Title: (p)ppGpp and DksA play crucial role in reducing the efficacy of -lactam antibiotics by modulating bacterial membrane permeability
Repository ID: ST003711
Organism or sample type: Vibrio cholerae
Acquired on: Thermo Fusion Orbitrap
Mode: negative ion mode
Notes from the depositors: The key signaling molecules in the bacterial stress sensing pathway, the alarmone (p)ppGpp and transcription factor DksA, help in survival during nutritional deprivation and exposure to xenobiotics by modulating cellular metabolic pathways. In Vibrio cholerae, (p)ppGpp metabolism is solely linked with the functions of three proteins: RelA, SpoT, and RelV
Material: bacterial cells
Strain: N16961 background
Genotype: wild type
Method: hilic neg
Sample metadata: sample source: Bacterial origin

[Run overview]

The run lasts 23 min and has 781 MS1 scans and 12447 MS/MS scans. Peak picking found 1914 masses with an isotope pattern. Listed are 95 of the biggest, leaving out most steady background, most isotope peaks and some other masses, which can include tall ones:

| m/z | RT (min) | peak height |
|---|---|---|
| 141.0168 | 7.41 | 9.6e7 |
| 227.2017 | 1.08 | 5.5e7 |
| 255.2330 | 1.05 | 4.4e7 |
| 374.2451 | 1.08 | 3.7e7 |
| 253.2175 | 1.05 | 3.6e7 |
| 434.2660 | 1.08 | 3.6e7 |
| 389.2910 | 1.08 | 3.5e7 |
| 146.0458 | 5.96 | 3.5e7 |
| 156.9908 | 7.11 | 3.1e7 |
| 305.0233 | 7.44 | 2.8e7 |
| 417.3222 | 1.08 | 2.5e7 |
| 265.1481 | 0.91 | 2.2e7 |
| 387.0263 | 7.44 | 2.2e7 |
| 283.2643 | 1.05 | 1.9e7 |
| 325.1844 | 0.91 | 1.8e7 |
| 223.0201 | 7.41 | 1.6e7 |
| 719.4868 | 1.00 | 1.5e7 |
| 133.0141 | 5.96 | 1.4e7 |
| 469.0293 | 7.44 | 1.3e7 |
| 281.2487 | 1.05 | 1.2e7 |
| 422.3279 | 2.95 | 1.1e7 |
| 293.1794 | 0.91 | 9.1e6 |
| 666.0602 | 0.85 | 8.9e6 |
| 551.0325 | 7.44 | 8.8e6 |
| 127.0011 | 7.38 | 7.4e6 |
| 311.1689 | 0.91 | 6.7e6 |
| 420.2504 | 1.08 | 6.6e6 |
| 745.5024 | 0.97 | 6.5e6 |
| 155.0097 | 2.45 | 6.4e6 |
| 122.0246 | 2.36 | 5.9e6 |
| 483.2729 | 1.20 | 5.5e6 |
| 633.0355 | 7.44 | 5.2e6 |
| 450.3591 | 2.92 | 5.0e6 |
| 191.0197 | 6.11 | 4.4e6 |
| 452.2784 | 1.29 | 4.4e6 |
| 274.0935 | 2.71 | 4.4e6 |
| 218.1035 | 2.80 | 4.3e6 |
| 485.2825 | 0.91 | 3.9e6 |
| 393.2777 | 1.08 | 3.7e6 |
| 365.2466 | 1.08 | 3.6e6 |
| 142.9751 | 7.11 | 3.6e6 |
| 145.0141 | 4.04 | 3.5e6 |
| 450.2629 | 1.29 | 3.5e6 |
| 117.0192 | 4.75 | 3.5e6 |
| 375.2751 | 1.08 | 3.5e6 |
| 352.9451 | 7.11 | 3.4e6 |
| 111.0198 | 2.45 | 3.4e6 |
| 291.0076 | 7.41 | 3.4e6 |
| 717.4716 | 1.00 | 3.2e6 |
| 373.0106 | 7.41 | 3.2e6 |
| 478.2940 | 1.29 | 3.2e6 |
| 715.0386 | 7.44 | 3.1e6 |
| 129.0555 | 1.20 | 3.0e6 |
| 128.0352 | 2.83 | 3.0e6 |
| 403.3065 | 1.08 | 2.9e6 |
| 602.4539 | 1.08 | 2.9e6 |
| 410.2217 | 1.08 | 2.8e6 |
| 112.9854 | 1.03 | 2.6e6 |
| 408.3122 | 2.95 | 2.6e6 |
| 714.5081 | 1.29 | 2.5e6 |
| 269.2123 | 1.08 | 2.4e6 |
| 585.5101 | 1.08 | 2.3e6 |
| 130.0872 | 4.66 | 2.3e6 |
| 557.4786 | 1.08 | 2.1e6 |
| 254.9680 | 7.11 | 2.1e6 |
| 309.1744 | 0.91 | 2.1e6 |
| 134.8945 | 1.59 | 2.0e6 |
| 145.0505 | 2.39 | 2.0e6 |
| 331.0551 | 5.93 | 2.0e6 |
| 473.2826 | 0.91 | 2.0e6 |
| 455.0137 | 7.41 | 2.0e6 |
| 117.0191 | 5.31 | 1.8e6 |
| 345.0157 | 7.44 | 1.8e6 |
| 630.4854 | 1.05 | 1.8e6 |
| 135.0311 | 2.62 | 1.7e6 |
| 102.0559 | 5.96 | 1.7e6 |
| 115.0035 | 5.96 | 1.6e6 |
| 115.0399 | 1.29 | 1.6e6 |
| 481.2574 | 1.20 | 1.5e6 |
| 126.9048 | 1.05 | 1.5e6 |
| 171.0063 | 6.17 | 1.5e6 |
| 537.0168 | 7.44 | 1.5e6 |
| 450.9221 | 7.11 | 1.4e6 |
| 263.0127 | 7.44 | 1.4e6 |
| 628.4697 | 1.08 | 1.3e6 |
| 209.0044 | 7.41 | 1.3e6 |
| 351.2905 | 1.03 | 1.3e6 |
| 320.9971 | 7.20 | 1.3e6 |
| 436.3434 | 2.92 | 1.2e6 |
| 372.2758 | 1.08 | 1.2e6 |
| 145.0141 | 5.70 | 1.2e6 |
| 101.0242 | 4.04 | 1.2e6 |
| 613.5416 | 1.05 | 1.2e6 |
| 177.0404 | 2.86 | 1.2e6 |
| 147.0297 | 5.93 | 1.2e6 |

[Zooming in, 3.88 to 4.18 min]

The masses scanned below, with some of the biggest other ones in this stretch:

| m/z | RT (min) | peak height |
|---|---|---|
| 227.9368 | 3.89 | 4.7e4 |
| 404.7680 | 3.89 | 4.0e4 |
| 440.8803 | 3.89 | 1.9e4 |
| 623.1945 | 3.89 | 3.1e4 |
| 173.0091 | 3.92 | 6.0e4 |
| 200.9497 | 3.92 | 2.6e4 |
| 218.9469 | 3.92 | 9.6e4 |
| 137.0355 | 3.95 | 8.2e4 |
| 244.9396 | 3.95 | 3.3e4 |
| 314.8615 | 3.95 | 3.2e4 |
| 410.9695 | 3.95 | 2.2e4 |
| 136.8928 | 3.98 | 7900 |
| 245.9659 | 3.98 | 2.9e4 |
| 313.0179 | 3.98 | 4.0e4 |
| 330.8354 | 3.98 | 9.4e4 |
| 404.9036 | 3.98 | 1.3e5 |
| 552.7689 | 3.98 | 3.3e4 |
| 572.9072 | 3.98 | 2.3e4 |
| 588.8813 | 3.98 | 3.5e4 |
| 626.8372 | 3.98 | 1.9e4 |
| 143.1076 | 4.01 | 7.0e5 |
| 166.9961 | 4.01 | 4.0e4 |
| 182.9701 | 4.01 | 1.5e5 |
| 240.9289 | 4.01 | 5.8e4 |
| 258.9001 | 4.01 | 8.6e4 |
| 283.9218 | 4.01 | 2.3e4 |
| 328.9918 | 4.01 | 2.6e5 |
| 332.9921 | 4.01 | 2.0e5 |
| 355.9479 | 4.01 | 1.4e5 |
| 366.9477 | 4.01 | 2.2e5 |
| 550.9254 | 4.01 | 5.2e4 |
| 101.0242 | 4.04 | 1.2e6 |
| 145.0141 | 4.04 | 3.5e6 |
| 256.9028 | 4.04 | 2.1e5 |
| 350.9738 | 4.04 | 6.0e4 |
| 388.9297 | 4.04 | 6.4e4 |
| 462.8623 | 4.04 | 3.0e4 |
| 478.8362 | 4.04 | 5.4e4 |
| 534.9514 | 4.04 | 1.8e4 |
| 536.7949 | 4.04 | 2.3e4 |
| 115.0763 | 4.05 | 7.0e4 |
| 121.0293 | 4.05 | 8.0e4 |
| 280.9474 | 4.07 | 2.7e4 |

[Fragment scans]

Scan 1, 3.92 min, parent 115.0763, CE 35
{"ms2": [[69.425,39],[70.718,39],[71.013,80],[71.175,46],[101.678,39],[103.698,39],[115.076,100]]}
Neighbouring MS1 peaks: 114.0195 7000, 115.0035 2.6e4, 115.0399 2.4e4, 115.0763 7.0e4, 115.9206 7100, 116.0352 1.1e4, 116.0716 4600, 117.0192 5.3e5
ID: Ion formula C6H11O2-; adduct and structure open. This scan alone may not settle the call. Some main peaks are unassigned, so the spectrum may be mixed.

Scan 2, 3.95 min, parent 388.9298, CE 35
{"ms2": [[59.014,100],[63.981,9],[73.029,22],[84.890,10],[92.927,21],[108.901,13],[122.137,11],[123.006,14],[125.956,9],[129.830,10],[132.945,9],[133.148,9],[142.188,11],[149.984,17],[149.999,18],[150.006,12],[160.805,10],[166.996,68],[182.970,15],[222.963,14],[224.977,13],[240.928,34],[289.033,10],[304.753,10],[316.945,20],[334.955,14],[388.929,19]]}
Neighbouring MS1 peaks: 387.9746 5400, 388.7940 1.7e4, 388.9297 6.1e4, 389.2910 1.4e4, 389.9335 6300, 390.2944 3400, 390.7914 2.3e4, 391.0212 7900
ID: Unknown.

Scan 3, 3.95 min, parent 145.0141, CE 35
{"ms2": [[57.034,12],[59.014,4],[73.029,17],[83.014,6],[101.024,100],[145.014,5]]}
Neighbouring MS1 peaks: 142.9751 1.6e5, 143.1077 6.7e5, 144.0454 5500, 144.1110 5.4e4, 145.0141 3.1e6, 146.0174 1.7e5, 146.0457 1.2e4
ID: Ion formula C5H5O5-; adduct and structure open.
Peak assignments:
145.014 = precursor
101.024 = C4H5O3-
83.014 = C4H3O2-
73.029 = C3H5O2-
59.014 = C2H3O2-
57.034 = C3H5O-

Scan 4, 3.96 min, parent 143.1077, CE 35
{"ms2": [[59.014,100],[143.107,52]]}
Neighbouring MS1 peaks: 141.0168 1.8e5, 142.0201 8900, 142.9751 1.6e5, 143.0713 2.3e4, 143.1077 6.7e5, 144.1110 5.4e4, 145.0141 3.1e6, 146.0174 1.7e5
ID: Likely formula C8H16O2 ([M-H]-, ion C8H15O2-). This scan alone may not settle the call.
Peak assignments:
143.107 = precursor
59.014 = C2H3O2-
Structure candidates for C8H16O2 [M-H]-, most likely first:
Hexyl acetate, CCCCCCOC(C)=O: 22%
something else: 78%

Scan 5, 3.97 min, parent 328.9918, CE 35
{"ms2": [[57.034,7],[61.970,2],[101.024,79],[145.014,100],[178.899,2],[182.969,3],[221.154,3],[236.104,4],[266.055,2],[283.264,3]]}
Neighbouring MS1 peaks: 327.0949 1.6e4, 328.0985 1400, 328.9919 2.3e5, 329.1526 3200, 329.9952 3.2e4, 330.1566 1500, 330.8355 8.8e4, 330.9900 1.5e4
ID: Formula candidates: C8H10O12P-, score 0.79. Top candidate: [M-H]- of C8H11O12P. Under C8H10O12P-: fragment formulas: 145.014 C5H5O5-, 101.024 C4H5O3-, 57.034 C3H5O-.

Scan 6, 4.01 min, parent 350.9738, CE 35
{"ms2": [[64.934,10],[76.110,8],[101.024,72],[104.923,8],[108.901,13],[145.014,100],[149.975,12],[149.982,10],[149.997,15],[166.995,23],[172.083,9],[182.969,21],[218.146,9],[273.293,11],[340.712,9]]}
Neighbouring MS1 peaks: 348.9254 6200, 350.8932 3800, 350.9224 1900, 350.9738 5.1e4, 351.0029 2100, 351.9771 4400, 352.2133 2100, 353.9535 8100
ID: No confident match or formula.

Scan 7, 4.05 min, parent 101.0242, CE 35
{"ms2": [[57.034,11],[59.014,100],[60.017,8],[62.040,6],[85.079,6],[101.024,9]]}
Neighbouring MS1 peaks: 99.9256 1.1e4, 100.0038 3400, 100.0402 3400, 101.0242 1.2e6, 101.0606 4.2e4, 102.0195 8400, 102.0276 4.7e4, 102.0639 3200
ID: Comes out with scan 3, which has this ion among its fragments, so it may be a piece formed before the scan. Without that clue: Likely formula C4H6O3 ([M-H]-, ion C4H5O3-).
Peak assignments:
101.024 = precursor
59.014 = C2H3O2-
57.034 = C3H5O-
Structure candidates for C4H6O3 [M-H]-, most likely first:
3-hydroxybut-3-enoic Acid, C=C(O)CC(=O)O: 10%
Acetic anhydride, CC(=O)OC(C)=O: 4%
something else: 86%

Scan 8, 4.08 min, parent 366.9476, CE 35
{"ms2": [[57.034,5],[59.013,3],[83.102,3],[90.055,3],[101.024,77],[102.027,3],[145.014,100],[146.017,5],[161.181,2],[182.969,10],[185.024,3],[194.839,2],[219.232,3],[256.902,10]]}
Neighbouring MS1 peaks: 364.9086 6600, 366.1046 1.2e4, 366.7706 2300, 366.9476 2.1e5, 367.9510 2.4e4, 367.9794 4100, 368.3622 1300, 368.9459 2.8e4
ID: C6H9O14P2- fits the precursor's mass; [M-H]- of C6H10O14P2. Structure not assigned.
Peak assignments:
182.969 = C3H4O7P-
145.014 = C5H5O5-
101.024 = C4H5O3-
57.034 = C3H5O-

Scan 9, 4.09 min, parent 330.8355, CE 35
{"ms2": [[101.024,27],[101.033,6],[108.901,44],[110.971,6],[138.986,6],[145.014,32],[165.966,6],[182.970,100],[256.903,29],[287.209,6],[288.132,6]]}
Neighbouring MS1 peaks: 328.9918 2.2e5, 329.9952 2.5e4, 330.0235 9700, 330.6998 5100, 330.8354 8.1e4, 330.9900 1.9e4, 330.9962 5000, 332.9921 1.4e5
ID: Likely inorganic or metal-containing ion.

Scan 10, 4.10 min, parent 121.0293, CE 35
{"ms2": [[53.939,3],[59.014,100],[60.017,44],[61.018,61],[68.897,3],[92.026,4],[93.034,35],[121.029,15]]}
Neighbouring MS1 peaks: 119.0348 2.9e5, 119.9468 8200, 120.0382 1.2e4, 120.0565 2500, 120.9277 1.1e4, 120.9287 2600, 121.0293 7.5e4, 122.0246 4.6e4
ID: Likely formula C7H6O2 ([M-H]-, ion C7H5O2-).

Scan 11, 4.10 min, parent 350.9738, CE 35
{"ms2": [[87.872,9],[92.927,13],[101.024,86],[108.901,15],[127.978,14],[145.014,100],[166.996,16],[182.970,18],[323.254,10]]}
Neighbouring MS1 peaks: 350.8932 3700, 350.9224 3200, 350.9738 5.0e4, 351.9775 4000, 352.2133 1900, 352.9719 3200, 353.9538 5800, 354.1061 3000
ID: Not annotated.

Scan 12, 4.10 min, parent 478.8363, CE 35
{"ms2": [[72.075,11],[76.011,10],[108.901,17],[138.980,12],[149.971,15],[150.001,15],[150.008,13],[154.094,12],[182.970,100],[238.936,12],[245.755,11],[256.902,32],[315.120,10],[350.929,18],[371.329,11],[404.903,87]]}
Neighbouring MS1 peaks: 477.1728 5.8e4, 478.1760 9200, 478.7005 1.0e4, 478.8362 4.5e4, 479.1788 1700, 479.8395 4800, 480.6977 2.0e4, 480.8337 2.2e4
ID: Likely inorganic or metal-containing ion.

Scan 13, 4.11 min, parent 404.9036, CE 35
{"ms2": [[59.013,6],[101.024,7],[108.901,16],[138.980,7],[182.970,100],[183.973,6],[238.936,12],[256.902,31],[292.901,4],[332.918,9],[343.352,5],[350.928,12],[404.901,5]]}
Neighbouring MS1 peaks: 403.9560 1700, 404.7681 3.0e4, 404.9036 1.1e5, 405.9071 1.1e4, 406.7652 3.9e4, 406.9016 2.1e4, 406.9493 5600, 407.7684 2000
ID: Likely inorganic or metal-containing ion.

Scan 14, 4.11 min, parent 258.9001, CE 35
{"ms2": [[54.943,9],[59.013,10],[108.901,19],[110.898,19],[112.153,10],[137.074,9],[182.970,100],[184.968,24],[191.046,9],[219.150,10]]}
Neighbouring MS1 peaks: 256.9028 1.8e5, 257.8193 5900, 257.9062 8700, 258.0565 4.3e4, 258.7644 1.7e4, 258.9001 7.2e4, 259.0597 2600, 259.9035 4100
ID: Likely inorganic or metal-containing ion.

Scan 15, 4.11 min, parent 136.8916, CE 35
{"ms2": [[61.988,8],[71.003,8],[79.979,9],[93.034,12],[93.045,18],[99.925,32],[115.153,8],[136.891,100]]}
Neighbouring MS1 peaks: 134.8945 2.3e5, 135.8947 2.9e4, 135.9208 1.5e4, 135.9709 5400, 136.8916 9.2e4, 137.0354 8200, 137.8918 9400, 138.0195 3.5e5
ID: Unknown.

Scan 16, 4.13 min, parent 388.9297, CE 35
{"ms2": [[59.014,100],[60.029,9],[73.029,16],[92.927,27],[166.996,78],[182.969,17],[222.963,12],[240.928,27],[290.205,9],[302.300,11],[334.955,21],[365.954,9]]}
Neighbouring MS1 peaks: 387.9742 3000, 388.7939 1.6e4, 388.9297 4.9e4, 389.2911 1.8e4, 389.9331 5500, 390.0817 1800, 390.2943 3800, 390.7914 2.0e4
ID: Appears at about the same time as scan 8, and together they fit one molecule, C6H10O14P2, as [M-H]- there and [M+Na-2H]- here. Going by this scan only: No annotation.

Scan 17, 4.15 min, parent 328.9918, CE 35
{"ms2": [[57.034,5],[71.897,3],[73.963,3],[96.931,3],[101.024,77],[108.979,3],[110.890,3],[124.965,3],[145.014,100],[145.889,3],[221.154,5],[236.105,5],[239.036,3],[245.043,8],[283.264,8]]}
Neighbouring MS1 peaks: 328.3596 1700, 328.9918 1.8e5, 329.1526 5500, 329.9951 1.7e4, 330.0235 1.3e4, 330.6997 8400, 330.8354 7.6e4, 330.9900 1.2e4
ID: Formula candidates: C8H10O12P-, score 0.58. Top candidate: [M-H]- of C8H11O12P. Under C8H10O12P-: assigned product ions: 145.014 C5H5O5-, 101.024 C4H5O3-, 57.034 C3H5O-.

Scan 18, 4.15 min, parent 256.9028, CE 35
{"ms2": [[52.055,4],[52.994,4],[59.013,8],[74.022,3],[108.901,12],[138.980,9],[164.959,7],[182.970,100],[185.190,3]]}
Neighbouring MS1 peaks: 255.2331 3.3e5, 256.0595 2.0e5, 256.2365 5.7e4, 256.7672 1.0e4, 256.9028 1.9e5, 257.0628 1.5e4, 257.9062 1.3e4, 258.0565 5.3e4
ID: Likely inorganic or metal-containing ion.

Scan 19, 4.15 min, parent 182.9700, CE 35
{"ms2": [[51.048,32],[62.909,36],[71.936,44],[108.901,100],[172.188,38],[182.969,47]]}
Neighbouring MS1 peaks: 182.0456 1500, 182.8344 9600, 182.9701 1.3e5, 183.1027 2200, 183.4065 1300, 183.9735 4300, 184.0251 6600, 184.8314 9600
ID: Appears at about the same time as scan 8, whose fragments include this mass, so it may be a piece formed before the scan. Without that clue: Likely inorganic or metal-containing ion.

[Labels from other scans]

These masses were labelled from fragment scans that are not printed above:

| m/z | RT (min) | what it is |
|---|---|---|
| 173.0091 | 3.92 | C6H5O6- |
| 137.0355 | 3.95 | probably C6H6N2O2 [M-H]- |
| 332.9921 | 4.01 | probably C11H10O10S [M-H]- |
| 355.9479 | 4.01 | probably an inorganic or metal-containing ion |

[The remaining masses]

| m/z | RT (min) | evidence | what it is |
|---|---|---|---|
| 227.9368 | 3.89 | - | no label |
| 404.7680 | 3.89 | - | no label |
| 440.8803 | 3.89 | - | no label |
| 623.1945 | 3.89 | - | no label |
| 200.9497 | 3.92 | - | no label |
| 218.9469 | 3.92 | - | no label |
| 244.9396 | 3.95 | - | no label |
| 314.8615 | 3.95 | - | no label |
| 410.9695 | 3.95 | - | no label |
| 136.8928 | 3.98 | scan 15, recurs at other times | no label (perhaps background, or a peak's tail) |
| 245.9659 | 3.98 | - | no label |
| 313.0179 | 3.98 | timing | probably [2M+Na-2H]- of the molecule that gives 145.0141 (C5H6O5) |
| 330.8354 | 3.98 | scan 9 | probably an inorganic or metal-containing ion |
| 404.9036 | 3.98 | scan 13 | probably an inorganic or metal-containing ion |
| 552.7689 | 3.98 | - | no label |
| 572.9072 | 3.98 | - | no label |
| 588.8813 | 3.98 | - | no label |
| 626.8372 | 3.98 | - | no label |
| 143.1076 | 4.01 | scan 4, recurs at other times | probably C8H16O2 [M-H]- (perhaps background, or a peak's tail) |
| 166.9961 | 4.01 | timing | probably [M+Na-2H]- of the molecule that gives 145.0141 (C5H6O5) |
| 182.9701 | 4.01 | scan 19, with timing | probably an in-source fragment of the molecule that gives 366.9477 (C6H10O14P2) |
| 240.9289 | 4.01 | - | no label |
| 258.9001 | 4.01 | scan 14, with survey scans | probably an isotope peak of 256.9028 |
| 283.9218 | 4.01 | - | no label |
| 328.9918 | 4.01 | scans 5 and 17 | no label |
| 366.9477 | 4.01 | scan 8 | probably C6H10O14P2 [M-H]- |
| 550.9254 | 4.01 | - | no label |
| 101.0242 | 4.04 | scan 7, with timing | C4H5O3-, probably an in-source fragment of the molecule that gives 145.0141 (C5H6O5) |
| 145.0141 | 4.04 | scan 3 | C5H5O5-, which with 166.9961, 313.0179 and 101.0242 fits [M-H]- of C5H6O5 |
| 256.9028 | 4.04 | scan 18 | probably an inorganic or metal-containing ion |
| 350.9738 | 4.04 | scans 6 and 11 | no label |
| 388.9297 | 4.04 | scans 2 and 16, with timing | probably [M+Na-2H]- of the molecule that gives 366.9477 (C6H10O14P2) |
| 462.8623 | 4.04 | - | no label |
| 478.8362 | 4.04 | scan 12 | probably an inorganic or metal-containing ion |
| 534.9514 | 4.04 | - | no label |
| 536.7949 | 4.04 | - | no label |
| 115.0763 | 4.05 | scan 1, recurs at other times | probably C6H11O2- (the spectrum may be mixed) (perhaps background, or a peak's tail) |
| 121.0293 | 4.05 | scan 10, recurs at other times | probably C7H6O2 [M-H]- (perhaps background, or a peak's tail) |
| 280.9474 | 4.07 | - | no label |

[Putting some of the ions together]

- At 4.01 min, 3 masses probably come from one molecule, C6H10O14P2: 366.9477 [M-H]-, 388.9297 [M+Na-2H]- and 182.9701 fragment.
- At 4.04 min, 4 masses probably come from one molecule, C5H6O5: 145.0141 [M-H]-, 166.9961 [M+Na-2H]-, 313.0179 [2M+Na-2H]- and 101.0242 fragment.